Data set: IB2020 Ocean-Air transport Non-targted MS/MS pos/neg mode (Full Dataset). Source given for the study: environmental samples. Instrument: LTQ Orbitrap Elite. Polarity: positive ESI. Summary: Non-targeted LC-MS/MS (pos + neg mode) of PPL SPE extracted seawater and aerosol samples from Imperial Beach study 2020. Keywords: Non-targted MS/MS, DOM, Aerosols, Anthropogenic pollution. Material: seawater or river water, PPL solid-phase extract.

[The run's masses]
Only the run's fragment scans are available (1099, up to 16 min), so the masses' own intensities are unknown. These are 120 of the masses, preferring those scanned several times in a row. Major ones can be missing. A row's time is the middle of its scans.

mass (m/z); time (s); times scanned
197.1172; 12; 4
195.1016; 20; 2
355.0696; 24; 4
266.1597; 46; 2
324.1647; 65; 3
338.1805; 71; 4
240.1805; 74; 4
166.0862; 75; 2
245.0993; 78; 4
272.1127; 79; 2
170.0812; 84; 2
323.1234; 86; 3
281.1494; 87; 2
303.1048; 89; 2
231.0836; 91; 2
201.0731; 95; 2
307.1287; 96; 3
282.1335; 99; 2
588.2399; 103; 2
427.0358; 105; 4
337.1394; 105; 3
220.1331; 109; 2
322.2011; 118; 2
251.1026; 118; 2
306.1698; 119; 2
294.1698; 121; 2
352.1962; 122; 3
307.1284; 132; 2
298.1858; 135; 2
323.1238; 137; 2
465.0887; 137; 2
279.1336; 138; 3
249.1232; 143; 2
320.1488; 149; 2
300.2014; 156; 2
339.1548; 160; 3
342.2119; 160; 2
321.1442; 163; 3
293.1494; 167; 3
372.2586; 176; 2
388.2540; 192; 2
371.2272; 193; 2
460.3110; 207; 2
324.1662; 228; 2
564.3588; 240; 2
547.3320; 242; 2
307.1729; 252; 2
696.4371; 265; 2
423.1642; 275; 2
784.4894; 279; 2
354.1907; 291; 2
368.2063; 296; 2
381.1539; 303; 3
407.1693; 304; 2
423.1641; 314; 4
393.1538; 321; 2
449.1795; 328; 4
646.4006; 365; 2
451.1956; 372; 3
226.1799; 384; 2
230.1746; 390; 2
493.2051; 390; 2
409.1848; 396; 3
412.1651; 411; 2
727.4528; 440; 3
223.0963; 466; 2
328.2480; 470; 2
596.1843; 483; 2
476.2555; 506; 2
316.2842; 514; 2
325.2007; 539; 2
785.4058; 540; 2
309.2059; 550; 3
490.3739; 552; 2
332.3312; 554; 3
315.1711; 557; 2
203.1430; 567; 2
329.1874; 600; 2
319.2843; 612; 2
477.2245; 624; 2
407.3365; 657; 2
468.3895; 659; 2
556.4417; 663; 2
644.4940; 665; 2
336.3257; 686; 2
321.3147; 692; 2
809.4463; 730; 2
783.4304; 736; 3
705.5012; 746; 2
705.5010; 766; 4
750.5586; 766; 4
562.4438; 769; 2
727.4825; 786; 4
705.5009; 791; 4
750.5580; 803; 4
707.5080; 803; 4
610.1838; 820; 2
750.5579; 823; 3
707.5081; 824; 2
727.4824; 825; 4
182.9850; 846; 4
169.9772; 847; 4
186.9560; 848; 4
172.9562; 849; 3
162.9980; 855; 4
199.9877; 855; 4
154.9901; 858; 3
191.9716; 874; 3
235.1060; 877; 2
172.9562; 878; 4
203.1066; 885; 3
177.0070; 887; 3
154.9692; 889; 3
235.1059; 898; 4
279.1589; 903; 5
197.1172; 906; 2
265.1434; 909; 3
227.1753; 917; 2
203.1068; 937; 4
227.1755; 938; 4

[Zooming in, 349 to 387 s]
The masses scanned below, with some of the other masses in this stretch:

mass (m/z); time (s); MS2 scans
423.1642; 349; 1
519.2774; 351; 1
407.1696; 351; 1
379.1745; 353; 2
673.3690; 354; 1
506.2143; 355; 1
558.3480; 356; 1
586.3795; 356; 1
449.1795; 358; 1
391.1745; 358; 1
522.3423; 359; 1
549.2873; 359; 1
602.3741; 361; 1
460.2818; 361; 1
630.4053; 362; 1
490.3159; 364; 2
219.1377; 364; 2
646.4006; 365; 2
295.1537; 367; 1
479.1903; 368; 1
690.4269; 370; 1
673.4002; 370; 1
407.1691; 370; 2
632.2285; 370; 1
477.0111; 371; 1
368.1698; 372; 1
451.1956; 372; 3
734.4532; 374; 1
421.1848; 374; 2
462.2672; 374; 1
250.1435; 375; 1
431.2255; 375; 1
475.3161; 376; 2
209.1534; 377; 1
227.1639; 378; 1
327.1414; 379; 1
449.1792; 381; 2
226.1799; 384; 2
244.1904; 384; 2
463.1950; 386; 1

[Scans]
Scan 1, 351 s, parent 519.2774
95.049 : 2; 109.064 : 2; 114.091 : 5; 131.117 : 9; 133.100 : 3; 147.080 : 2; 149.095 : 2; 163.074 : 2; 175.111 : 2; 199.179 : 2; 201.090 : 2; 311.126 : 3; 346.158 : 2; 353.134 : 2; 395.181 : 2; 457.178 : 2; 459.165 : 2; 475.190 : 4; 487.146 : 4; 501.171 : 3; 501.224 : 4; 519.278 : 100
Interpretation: Fragments with one fitting formula: 133.100 C10H13+, 131.117 C6H15N2O+, 114.091 C6H12NO+, 109.064 C7H9O+, 95.049 C6H7O+. Formula: undetermined. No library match.

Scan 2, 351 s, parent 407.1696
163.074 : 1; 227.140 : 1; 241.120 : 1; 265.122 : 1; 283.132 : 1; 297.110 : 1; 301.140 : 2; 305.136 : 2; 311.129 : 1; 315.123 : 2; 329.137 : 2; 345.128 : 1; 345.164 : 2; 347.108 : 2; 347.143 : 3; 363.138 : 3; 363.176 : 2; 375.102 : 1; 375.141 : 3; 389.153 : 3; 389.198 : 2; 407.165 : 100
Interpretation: Losses from the precursor: CH4O to 375.141. Formula: undetermined. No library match.

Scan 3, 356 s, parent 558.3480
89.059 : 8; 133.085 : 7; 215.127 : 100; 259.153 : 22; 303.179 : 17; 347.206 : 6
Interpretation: Assigned ions: 303.179 C15H27O6+, 259.153 C13H23O5+, 215.127 C11H19O4+, 133.085 C6H13O3+, 89.059 C4H9O2+. Ion C25H52NO12+, likely [M+NH4]+ of C25H48O12; structure open. Confidence 0.99.
Candidates for C25H48O12 [M+NH4]+, with the chance of each:
- O=C(O)CCCCCCCC(=O)OCCOCCOCCOCCOCCOCCOCCOCCO (in silico), p=13%
- O=C(CCCCCCCC(=O)OCCOCCOCCOCCO)OCCOCCOCCOCCO (in silico), p=9%
- other, p=78%

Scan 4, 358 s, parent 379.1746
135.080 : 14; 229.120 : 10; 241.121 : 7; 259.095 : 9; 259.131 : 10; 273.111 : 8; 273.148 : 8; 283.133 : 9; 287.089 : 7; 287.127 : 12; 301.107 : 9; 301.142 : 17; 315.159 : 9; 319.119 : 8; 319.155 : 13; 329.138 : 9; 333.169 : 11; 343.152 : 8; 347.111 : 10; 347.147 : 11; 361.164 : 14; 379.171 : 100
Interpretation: Losses from the precursor: H2O to 361.164, CH4O to 347.147, 2 H2O to 343.152. Fragments with one fitting formula: 135.080 C9H11O+. Formula: undetermined. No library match.

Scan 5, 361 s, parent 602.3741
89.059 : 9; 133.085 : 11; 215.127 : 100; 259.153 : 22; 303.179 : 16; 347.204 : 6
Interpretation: Fragments: 303.179 C15H27O6+, 259.153 C13H23O5+, 215.127 C11H19O4+, 133.085 C6H13O3+, 89.059 C4H9O2+. Ion C27H56NO13+, likely [M+NH4]+ of C27H52O13; structure open. Confidence 0.96.
Candidates for C27H52O13 [M+NH4]+, with the chance of each:
- O=C(O)CCCCCCCC(=O)OCCOCCOCCOCCOCCOCCOCCOCCOCCO (in silico), p=15%
- O=C(CCCCCCCC(=O)OCCOCCOCCOCCOCCO)OCCOCCOCCOCCO (in silico), p=7%
- other, p=78%

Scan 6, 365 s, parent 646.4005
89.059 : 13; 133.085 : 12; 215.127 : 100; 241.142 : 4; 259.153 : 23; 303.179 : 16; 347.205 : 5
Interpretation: Fragments: 259.153 C13H23O5+, 215.127 C11H19O4+. Ion C29H60NO14+, likely [M+NH4]+ of C29H56O14; structure open. Confidence 0.98.
Candidates for C29H56O14 [M+NH4]+, with the chance of each:
- O=C(O)CCCCCCCC(=O)OCCOCCOCCOCCOCCOCCOCCOCCOCCOCCO (in silico), p=16%
- other, p=84%

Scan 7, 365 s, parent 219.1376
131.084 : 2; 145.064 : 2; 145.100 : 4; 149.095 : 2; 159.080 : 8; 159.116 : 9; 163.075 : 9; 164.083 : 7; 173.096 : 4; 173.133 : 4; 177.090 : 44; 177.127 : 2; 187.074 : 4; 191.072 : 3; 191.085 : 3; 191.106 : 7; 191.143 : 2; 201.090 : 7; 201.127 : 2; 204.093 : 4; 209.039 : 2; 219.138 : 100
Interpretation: Assigned product ions: 177.090 C11H13O2+, 163.075 C10H11O2+, 159.116 C12H15+, 159.080 C11H11O+. The ion is C14H19O2+. Confidence 0.99.

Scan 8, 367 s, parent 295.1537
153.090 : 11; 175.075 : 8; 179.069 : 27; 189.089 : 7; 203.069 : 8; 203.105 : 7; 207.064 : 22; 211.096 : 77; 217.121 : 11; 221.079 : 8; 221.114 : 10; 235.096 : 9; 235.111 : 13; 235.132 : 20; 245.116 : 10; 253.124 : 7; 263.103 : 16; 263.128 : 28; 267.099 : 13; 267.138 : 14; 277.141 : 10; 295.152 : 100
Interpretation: Losses from the precursor: H2O to 277.141, CH4O to 263.128, C2H4O2 to 235.132. Assigned product ions: 211.096 C11H15O4+, 207.064 C11H11O4+, 179.069 C10H11O3+. Ion C16H23O5+, likely [M+H]+ of C16H22O5; structure open. Confidence 0.84.

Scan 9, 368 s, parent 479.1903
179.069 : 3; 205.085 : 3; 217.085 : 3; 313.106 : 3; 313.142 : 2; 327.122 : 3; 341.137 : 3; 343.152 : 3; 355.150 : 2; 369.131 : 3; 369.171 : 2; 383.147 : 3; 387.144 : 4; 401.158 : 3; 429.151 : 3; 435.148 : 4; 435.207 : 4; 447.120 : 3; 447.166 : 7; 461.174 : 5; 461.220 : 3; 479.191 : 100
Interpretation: Tentative composition C24H31O10+. Confidence 0.84.

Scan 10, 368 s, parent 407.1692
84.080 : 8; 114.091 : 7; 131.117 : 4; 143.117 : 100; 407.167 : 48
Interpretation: The ion is C21H27O8+. This scan alone may not settle the call. Much of the strong signal is not assigned to this ion.

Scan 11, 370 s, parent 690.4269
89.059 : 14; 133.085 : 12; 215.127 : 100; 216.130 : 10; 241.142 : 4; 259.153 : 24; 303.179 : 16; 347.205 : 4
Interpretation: Fragments: 303.179 C15H27O6+, 259.153 C13H23O5+, 215.127 C11H19O4+, 89.059 C4H9O2+. Ion C31H64NO15+, likely [M+NH4]+ of C31H60O15; structure open. Confidence 0.99.
Candidates for C31H60O15 [M+NH4]+, with the chance of each:
- O=C(O)CCCCCCCC(=O)OCCOCCOCCOCCOCCOCCOCCOCCOCCOCCOCCO (in silico), p=20%
- other, p=80%

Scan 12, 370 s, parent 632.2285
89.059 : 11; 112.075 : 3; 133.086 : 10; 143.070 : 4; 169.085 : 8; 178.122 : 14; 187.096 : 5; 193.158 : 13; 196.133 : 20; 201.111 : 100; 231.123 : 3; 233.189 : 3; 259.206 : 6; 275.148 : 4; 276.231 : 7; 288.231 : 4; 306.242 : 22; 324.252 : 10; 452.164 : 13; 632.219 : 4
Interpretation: Losses from the precursor: C6H12O6 to 452.164. Fragments with one fitting formula: 169.085 C9H13O3+, 133.086 C6H13O3+, 89.059 C4H9O2+. Formula: undetermined. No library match.

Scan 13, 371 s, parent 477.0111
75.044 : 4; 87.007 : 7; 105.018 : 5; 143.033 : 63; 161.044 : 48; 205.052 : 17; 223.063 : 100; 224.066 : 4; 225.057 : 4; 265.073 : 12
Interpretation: Fragments with one fitting formula: 161.044 C6H9O5+, 143.033 C6H7O4+, 87.007 C3H3O3+. Formula: undetermined. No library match.

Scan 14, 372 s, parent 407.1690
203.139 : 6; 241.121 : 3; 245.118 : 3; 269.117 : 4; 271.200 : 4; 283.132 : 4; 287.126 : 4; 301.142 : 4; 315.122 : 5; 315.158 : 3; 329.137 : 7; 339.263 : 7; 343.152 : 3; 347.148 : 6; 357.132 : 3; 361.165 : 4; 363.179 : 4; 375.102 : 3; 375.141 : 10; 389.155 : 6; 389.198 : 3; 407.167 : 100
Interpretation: Losses from the precursor: CH4O to 375.141, CO2 to 363.179, CH2O2 + H2O to 343.152. The ion is C21H27O8+. This scan alone may not settle the call. Confidence 0.95.

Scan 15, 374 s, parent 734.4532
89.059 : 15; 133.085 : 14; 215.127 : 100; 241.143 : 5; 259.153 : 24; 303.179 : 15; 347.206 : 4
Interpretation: Fragments: 259.153 C13H23O5+, 215.127 C11H19O4+. Ion C33H68NO16+, likely [M+NH4]+ of C33H64O16; structure open. Confidence 0.87.

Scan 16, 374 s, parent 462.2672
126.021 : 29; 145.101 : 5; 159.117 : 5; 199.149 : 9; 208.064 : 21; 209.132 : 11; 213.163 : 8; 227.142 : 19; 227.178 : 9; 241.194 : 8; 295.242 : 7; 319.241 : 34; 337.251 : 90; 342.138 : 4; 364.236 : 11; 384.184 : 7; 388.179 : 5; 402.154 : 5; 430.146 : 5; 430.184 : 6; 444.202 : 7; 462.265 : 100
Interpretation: Assigned product ions: 337.251 C24H33O+, 319.241 C24H31+, 126.021 C2H8NO3S+. Tentative composition C26H40NO4S+. Confidence 0.64.

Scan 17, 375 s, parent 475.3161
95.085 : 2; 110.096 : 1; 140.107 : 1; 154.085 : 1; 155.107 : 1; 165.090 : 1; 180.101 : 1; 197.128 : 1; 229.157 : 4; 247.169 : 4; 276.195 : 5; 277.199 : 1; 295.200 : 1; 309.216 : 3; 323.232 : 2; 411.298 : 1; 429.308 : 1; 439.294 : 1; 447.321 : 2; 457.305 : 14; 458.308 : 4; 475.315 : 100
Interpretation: Fragment formulas: 457.305 C27H41N2O4+, 276.195 C17H26NO2+, 247.169 C16H23O2+, 229.157 C16H21O+. The ion is C27H43N2O5+. Confidence 0.99.

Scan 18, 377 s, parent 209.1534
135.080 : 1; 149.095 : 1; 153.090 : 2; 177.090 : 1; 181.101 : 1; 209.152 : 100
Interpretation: Losses from the precursor: C4H8 to 153.090. Assigned ions: 153.090 C9H13O2+, 149.095 C10H13O+. Ion C13H21O2+, likely [M+H]+ of C13H20O2; structure open. Confidence 0.79.

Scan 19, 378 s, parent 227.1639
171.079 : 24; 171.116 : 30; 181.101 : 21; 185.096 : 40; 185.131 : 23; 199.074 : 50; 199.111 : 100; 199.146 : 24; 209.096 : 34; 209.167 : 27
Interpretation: Tentative composition C13H23O3+. This scan alone may not settle the call.

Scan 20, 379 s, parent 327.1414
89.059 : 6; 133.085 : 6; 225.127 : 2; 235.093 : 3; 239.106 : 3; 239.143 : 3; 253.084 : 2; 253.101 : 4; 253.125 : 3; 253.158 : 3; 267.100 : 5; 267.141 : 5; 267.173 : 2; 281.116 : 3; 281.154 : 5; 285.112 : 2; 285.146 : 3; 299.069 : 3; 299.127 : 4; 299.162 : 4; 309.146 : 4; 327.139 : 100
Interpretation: Tentative composition C14H24NaO7+. This scan alone may not settle the call.

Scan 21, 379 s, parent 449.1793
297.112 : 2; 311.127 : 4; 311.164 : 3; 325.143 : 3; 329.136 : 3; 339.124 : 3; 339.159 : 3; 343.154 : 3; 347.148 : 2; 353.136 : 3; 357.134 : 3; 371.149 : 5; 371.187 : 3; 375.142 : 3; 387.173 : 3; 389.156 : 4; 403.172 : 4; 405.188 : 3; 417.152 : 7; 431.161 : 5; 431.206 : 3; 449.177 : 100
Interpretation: Losses from the precursor: CH4O to 417.152, CO2 to 405.188, CH2O2 to 403.172, C2H4O2 to 389.156. Fragment formulas: 417.152 C22H25O8+, 403.172 C22H27O7+, 311.127 C19H19O4+. Tentative composition C23H29O9+.

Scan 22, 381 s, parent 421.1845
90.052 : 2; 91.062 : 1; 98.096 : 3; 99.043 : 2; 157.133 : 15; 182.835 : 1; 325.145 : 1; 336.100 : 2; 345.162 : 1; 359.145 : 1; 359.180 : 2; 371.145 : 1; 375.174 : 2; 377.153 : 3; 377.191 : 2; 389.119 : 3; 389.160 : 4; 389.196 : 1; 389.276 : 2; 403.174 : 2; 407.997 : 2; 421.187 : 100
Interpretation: Fragments with one fitting formula: 157.133 C8H17N2O+, 98.096 C6H12N+. Formula: undetermined. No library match.

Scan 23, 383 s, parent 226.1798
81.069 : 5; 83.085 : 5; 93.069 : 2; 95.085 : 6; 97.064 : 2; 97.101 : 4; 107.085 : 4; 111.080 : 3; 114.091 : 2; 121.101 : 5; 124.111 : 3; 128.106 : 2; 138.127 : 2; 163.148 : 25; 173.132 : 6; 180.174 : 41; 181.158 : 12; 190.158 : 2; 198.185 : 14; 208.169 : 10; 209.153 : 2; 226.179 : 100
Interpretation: Fragment formulas: 198.185 C12H24NO+, 181.158 C12H21O+, 180.174 C12H22N+, 163.148 C12H19+. The ion is C13H24NO2+. Confidence 1.00.

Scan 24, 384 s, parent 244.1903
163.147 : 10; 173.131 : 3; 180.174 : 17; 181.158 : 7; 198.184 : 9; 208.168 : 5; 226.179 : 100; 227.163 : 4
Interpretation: Assigned ions: 226.179 C13H24NO2+, 180.174 C12H22N+. Ion C13H26NO3+, likely [M+H]+ of C13H25NO3; structure open. Confidence 0.96. Class: Fatty Acyls.
Candidates for C13H25NO3 [M+H]+, with the chance of each:
- 13-amino-13-oxotridecanoic acid, NC(=O)CCCCCCCCCCCC(=O)O (in silico), p=21%
- other, p=79%

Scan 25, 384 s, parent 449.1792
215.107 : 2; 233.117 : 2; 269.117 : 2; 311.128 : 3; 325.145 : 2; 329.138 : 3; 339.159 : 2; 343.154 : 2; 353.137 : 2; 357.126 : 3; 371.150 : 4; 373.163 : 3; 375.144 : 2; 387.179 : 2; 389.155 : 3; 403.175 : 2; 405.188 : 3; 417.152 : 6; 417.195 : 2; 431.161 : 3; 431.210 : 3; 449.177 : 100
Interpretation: Losses from the precursor: CH4O to 417.152, CO2 to 405.188, C2H4O2 to 389.155. Tentative composition C23H29O9+. This scan alone may not settle the call.

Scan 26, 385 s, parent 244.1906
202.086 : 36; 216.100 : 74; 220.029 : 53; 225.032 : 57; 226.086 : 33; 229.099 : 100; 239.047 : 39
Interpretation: Tentative composition C13H26NO3+. This scan alone may not settle the call.

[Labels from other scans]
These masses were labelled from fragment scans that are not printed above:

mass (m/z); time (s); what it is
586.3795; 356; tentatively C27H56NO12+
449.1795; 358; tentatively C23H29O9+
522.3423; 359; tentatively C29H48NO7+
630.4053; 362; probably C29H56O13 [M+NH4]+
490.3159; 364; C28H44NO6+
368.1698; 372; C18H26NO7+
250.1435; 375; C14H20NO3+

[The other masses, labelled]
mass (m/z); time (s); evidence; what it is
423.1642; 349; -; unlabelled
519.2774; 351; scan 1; unlabelled
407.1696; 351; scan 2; unlabelled
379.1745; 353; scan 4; unlabelled
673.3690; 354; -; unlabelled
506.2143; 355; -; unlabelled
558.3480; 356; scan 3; probably C25H48O12 [M+NH4]+, in a PEG-type series, so probably a contaminant
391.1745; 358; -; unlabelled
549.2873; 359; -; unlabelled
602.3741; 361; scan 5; probably C27H52O13 [M+NH4]+, in a PEG-type series, so probably a contaminant
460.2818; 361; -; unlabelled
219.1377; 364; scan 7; C14H19O2+
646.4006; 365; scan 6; probably C29H56O14 [M+NH4]+, in a PEG-type series, so probably a contaminant
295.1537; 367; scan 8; probably C16H22O5 [M+H]+
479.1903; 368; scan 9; tentatively C24H31O10+
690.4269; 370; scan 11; probably C31H60O15 [M+NH4]+, in a PEG-type series, so probably a contaminant
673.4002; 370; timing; probably [M+H]+ of the molecule that gives 690.4269 (C31H60O15), in a PEG-type series, so probably a contaminant
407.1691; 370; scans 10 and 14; probably C21H27O8+ (the spectrum may be mixed)
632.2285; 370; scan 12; unlabelled
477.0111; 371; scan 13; unlabelled
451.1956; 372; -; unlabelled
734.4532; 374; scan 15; probably C33H64O16 [M+NH4]+, in a PEG-type series, so probably a contaminant
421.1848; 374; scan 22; unlabelled
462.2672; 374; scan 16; tentatively C26H40NO4S+
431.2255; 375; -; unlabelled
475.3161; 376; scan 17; C27H43N2O5+
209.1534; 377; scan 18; probably C13H20O2 [M+H]+
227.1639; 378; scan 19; tentatively C13H23O3+
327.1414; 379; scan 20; tentatively C14H24NaO7+
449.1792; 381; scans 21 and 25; tentatively C23H29O9+
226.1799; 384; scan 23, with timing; probably [M+H-H2O]+ of the molecule that gives 244.1904 (C13H25NO3)
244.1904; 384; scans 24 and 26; probably C13H25NO3 [M+H]+
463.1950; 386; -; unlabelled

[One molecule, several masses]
- At 370 s, 2 masses probably come from one molecule, C31H60O15, in a PEG-type series, so probably a contaminant: 690.4269 [M+NH4]+ and 673.4002 [M+H]+.
- At 384 s, 2 masses probably come from one molecule, C13H25NO3: 244.1904 [M+H]+ and 226.1799 [M+H-H2O]+.